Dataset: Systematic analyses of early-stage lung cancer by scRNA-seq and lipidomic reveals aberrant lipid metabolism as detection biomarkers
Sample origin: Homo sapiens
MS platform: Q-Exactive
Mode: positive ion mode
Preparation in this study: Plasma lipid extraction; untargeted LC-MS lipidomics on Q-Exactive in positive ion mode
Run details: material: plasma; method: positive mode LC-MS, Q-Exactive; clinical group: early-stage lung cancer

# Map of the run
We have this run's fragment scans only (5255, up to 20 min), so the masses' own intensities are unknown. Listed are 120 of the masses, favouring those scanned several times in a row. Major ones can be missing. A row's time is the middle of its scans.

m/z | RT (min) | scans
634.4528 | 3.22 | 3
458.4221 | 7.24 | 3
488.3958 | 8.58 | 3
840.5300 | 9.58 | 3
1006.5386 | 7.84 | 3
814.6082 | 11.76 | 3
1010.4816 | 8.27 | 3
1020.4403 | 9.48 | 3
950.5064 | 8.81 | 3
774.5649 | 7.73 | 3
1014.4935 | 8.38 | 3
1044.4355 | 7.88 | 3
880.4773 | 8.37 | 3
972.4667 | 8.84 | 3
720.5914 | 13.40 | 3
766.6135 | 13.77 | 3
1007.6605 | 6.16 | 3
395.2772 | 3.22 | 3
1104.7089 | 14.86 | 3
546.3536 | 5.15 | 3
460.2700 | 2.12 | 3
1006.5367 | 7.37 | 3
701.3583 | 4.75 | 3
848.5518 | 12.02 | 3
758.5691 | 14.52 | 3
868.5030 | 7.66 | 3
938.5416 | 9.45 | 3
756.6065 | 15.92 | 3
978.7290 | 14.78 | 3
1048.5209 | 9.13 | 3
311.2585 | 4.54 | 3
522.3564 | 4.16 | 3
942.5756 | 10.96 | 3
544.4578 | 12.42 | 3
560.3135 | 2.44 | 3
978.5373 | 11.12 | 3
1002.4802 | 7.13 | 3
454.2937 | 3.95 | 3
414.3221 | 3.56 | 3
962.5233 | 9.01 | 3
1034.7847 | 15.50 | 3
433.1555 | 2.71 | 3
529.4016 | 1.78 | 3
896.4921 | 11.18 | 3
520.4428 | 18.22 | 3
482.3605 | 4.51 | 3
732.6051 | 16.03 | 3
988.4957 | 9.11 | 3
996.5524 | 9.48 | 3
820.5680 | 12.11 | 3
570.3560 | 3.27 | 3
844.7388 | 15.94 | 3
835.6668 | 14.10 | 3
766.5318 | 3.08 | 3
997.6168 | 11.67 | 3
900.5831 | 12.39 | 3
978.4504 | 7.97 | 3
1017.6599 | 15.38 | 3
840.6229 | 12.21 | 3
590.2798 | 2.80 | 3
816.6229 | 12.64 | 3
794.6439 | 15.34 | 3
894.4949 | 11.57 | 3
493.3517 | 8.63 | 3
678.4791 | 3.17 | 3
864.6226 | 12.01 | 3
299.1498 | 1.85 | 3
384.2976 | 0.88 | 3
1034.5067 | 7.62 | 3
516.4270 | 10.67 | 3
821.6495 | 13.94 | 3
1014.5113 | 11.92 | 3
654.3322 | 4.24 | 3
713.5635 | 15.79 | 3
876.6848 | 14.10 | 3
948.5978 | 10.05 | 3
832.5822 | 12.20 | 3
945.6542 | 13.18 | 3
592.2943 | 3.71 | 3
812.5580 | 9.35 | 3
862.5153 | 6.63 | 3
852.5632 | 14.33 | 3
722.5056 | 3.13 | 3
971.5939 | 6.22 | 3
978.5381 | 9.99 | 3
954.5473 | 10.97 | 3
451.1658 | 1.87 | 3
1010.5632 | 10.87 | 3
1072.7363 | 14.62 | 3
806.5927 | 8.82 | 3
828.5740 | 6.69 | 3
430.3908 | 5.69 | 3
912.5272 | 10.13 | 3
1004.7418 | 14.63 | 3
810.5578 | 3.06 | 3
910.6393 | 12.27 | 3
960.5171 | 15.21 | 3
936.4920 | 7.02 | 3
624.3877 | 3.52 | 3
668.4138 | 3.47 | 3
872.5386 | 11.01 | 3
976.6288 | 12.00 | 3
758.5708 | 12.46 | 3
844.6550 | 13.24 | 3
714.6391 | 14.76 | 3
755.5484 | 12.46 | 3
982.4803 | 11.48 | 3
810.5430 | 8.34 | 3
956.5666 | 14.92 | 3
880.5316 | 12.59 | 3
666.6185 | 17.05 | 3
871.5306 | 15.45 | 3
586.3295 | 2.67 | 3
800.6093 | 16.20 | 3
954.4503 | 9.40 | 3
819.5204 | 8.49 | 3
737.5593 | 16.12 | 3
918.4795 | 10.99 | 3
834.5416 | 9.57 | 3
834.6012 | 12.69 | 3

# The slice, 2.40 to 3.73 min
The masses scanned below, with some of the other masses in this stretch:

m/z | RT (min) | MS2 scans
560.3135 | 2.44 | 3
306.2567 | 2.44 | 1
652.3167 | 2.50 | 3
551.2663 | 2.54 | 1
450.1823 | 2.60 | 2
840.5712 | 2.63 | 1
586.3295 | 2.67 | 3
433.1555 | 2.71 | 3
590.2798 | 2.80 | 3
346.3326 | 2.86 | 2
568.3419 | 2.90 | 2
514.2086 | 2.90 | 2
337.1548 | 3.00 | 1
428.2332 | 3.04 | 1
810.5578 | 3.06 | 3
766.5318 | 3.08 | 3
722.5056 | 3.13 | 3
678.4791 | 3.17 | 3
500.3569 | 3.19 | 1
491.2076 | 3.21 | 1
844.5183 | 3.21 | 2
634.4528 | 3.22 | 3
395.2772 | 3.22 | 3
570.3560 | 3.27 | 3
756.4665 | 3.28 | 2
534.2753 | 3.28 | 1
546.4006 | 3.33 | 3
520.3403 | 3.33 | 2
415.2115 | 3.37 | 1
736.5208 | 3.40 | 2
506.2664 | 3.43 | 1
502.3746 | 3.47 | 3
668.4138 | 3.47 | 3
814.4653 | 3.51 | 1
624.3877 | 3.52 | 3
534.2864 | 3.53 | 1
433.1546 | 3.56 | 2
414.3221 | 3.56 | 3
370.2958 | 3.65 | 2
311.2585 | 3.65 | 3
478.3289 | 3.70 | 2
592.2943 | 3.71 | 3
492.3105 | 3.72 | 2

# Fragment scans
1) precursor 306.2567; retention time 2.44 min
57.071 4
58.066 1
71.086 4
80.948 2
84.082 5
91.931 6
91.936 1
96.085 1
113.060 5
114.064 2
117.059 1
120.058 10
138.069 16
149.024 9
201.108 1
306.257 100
Likely (3-chloro-2-hydroxypropyl)-dodecyl-dimethylazanium, CCCCCCCCCCCC[N+](C)(C)CC(O)CCl or a close isomer (C17H37ClNO, [M]+).
Peak formulas, by exact mass:
- 57.071 C4H9+
- 58.066 C3H8N+
- 71.086 C5H11+
- 84.082 C5H10N+
- 120.058 C5H11ClN+ (loss of C12H26O)
- 138.069 C5H13ClNO+ (loss of C12H24)
- 306.257 C17H37ClNO+ (precursor)

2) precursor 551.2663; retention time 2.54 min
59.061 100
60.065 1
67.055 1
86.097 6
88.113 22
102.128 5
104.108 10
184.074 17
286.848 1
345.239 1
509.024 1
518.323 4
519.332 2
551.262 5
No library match. No confident formula. Fragments with one fitting formula: 104.108 C5H14NO+, 88.113 C5H14N+, 86.097 C5H12N+, 59.061 C2H7N2+.

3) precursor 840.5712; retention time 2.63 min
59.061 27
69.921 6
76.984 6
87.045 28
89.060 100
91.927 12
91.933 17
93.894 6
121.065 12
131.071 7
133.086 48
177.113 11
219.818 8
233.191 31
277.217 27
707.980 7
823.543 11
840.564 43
Likely Triton X-100.14, CC(C)(C)CC(C)(C)c1ccc(OCCOCCOCCOCCOCCOCCOCCOCCOCCOCCOCCOCCOCCOCCO)cc1 (C42H78O15, [M+NH4]+). Class: Benzene and substituted derivatives.
Peak formulas, by exact mass:
- 87.045 C4H7O2+
- 89.060 C4H9O2+ (piece *CCOCCO)
- 121.065 C8H9O+
- 131.071 C6H11O3+
- 133.086 C6H13O3+ (piece *CCOCCOCCO)
- 177.113 C8H17O4+ (piece *CCOCCOCCOCCO)
- 233.191 C16H25O+ (piece *CCOc1ccc(C(C)(C)CC(C)(C)C)cc1)
- 277.217 C18H29O2+ (piece *CCOCCOc1ccc(C(C)(C)CC(C)(C)C)cc1)
- 823.543 C42H79O15+ (loss of NH3)
- 840.564 C42H82NO15+ (precursor)
Candidates for C42H78O15 [M+NH4]+, with the chance of each:
- 72% Triton X-100.14, CC(C)(C)CC(C)(C)c1ccc(OCCOCCOCCOCCOCCOCCOCCOCCOCCOCCOCCOCCOCCOCCO)cc1
- 3% CCCCCCCCc1ccc(OCCOCCOCCOCCOCCOCCOCCOCCOCCOCCOCCOCCOCCOCCO)cc1
- 25% not listed

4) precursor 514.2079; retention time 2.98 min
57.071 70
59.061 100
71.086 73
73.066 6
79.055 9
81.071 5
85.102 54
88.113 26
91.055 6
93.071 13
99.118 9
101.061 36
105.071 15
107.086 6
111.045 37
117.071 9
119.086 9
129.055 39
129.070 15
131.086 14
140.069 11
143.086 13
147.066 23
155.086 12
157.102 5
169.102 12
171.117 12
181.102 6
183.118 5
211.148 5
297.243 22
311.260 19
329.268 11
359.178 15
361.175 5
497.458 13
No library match. Formula candidates: C19H36N3O11S+, score 0.10. Fragments with one fitting formula: 169.102 C13H13+, 157.102 C12H13+, 155.086 C12H11+, 143.086 C11H11+, 131.086 C10H11+, 129.070 C10H9+, 119.086 C9H11+, 117.071 C9H9+, 107.086 C8H11+, 105.071 C8H9+, 99.118 C7H15+, 93.071 C7H9+, 91.055 C7H7+, 88.113 C5H14N+, 85.102 C6H13+, 81.071 C6H9+, 79.055 C6H7+, 71.086 C5H11+, 59.061 C2H7N2+, 57.071 C4H9+.

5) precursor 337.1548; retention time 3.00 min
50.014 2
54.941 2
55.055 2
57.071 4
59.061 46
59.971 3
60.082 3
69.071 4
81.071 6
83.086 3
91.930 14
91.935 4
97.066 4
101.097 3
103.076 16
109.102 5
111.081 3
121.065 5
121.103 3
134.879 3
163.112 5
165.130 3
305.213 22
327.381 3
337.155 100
Composition C16H27NaO4P+; not identified further. Another ion of the same compound would help confirm this.

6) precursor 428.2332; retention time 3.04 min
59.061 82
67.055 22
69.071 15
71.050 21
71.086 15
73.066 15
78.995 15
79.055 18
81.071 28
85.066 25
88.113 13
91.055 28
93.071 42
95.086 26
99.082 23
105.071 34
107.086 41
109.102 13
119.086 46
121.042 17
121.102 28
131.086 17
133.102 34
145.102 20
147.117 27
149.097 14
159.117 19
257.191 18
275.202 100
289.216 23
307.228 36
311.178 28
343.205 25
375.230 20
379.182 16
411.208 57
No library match. Formula candidates: C27H30N3O2+, score 0.77; C19H34N5O4S+, score 0.16. Under C27H30N3O2+: fragment formulas: 411.208 C27H27N2O2+, 379.182 C26H23N2O+, 311.178 C19H23N2O2+, 257.191 C18H25O+, 159.117 C12H15+, 149.097 C10H13O+, 147.117 C11H15+, 145.102 C11H13+, 133.102 C10H13+, 131.086 C10H11+, 121.102 C9H13+, 119.086 C9H11+, 109.102 C8H13+, 107.086 C8H11+, 105.071 C8H9+, 99.082 C6H11O+, 95.086 C7H11+, 93.071 C7H9+, 91.055 C7H7+, 88.113 C5H14N+, 85.066 C5H9O+, 81.071 C6H9+, 79.055 C6H7+, 73.066 C4H9O+, 71.086 C5H11+, 71.050 C4H7O+, 69.071 C5H9+, 67.055 C5H7+, 59.061 C2H7N2+. Neutral losses: NH3 to 411.208.

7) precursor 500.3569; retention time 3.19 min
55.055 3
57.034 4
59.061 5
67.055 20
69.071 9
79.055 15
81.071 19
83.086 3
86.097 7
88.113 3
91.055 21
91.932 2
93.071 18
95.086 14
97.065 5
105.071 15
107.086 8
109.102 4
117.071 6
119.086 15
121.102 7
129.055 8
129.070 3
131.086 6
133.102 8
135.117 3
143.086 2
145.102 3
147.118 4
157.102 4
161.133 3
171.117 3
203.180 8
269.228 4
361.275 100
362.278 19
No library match. No confident formula. Fragments with one fitting formula: 133.102 C10H13+, 131.086 C10H11+, 121.102 C9H13+, 119.086 C9H11+, 117.071 C9H9+, 107.086 C8H11+, 105.071 C8H9+, 95.086 C7H11+, 93.071 C7H9+, 91.055 C7H7+, 86.097 C5H12N+, 81.071 C6H9+, 79.055 C6H7+, 69.071 C5H9+, 67.055 C5H7+. Commonly read as 91.055 (benzyl or tropylium), though other structures fit.

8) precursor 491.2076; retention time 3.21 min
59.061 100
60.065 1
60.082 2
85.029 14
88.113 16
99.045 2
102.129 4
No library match. No confident formula. Fragments with one fitting formula: 88.113 C5H14N+, 85.029 C4H5O2+, 59.061 C2H7N2+.

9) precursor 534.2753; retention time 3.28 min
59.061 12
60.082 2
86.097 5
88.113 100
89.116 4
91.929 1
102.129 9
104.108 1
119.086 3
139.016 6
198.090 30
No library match. Formula candidates: C29H41KN3O4+, score 0.52. Top candidate: [M+K]+ of C29H41N3O4. Under C29H41KN3O4+: assigned product ions: 139.016 C5H8KO2+, 102.129 C6H16N+, 88.113 C5H14N+, 86.097 C5H12N+, 59.061 C2H7N2+.

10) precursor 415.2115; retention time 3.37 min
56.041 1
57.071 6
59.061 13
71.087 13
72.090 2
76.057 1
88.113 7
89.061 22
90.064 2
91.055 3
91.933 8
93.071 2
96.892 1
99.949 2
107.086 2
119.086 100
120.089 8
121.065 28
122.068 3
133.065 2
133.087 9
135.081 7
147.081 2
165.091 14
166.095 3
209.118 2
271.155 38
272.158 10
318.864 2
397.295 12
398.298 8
Tentative composition C24H31O6+.
Peak formulas, by exact mass:
- 57.071 C4H9+
- 71.087 C5H11+
- 119.086 C9H11+
- 121.065 C8H9O+
- 135.081 C9H11O+
- 165.091 C10H13O2+
- 271.155 C14H23O5+ (loss of C10H8O)

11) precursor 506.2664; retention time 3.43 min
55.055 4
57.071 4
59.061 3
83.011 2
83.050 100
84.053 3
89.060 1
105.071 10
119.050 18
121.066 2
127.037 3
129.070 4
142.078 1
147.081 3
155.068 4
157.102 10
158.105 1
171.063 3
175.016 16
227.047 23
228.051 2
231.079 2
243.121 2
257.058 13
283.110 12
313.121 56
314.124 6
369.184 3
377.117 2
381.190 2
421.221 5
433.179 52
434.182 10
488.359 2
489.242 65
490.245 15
Tentative composition C27H41NO6P+.
Peak formulas, by exact mass:
- 57.071 C4H9+
- 83.050 C5H7O+
- 105.071 C8H9+
- 119.050 C8H7O+
- 129.070 C10H9+
- 157.102 C12H13+
- 175.016 C6H8O4P+
- 227.047 C10H12O4P+
- 257.058 C11H14O5P+
- 283.110 C14H20O4P+
- 313.121 C15H22O5P+ (loss of C12H19NO)
- 433.179 C23H30O6P+ (loss of C4H11N)
- 489.242 C27H38O6P+ (loss of NH3)

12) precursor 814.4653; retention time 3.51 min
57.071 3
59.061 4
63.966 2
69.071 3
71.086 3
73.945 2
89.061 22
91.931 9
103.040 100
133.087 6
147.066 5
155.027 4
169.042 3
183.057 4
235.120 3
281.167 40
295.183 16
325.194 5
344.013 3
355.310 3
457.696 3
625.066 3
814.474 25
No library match. No confident formula. Fragments with one fitting formula: 103.040 C4H7O3+, 89.061 C4H9O2+. Commonly read as 89.061 (polyethylene glycol unit), though other structures fit.

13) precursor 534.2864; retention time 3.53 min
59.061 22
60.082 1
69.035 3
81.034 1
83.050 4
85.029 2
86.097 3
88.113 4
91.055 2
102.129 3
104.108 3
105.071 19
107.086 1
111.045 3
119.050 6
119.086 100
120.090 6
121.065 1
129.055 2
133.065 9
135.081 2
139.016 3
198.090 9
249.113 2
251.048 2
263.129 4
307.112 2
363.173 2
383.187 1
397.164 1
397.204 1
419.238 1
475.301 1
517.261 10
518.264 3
Ion C32H40NO6+, likely [M+NH4]+ of C32H36O6; structure open.
Peak formulas, by exact mass:
- 105.071 C8H9+
- 119.050 C8H7O+
- 119.086 C9H11+
- 133.065 C9H9O+
- 263.129 C15H19O4+
- 517.261 C32H37O6+ (loss of NH3)

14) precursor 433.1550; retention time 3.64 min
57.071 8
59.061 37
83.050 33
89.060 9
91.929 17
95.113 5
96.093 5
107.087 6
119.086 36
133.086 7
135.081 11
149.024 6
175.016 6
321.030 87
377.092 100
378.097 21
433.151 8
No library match. Formula candidates: C28H21N2O3+, score 0.14. Neutral losses: C4H8 to 377.092. Fragments with one fitting formula: 119.086 C9H11+, 107.087 C8H11+, 89.060 C4H9O2+, 59.061 C2H7N2+, 57.071 C4H9+.

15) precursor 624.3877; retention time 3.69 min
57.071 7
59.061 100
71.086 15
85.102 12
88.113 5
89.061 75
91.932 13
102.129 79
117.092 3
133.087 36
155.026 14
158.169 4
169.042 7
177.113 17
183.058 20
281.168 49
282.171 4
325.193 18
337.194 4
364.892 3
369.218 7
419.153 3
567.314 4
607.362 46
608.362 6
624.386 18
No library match. Formula candidates: C32H54N3O9+, score 0.35. Neutral losses: NH3 to 607.362. Fragments with one fitting formula: 102.129 C6H16N+, 89.061 C4H9O2+, 85.102 C6H13+, 71.086 C5H11+, 59.061 C2H7N2+, 57.071 C4H9+. Commonly read as 89.061 (polyethylene glycol unit), though other structures fit.

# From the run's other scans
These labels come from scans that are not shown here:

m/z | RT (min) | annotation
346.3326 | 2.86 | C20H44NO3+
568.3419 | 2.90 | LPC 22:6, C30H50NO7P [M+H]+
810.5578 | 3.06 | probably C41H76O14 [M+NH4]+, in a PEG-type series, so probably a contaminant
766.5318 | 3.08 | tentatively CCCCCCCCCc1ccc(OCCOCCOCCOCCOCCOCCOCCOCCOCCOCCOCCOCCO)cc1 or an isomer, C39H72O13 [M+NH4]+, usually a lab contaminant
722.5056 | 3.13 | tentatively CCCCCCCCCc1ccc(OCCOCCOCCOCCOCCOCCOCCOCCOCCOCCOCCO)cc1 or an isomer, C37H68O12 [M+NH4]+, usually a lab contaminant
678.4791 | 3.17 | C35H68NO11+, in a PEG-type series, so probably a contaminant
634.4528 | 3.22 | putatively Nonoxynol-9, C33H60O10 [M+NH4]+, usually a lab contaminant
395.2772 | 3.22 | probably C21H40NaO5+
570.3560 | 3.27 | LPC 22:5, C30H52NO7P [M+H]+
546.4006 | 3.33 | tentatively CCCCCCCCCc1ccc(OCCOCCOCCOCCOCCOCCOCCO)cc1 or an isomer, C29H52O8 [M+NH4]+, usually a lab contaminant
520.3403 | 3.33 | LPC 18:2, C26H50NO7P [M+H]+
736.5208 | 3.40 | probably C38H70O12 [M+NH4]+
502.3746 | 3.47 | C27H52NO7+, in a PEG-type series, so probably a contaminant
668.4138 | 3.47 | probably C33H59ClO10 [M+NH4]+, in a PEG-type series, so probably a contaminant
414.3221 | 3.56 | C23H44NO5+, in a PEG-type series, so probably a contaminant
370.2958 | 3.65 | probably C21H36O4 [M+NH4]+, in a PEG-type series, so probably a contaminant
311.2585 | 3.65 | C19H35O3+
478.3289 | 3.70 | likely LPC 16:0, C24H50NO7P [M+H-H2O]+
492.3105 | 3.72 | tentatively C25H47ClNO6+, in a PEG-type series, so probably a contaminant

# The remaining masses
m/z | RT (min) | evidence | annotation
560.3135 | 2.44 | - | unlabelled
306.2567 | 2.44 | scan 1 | likely (3-chloro-2-hydroxypropyl)-dodecyl-dimethylazanium or an isomer, C17H37ClNO [M]+, usually a lab contaminant
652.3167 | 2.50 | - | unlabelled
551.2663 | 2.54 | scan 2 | unlabelled
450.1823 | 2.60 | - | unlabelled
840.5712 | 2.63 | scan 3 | likely Triton X-100.14, C42H78O15 [M+NH4]+, usually a lab contaminant
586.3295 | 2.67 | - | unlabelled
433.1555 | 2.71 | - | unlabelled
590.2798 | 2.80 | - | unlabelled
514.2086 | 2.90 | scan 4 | unlabelled
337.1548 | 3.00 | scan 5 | probably C16H27NaO4P+
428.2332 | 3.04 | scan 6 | unlabelled
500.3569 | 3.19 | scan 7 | unlabelled
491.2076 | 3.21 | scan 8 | unlabelled
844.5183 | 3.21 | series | likely an ethoxylated polymer, in a series with steps of C2H4O
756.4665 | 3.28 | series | likely an ethoxylated polymer, in a series with steps of C2H4O
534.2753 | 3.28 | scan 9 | unlabelled
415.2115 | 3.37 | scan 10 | tentatively C24H31O6+
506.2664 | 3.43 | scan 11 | tentatively C27H41NO6P+
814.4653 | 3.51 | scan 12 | unlabelled
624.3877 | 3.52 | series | likely an ethoxylated polymer, in a series with steps of C2H4O
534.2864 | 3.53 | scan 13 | probably C32H36O6 [M+NH4]+
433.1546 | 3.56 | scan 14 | unlabelled
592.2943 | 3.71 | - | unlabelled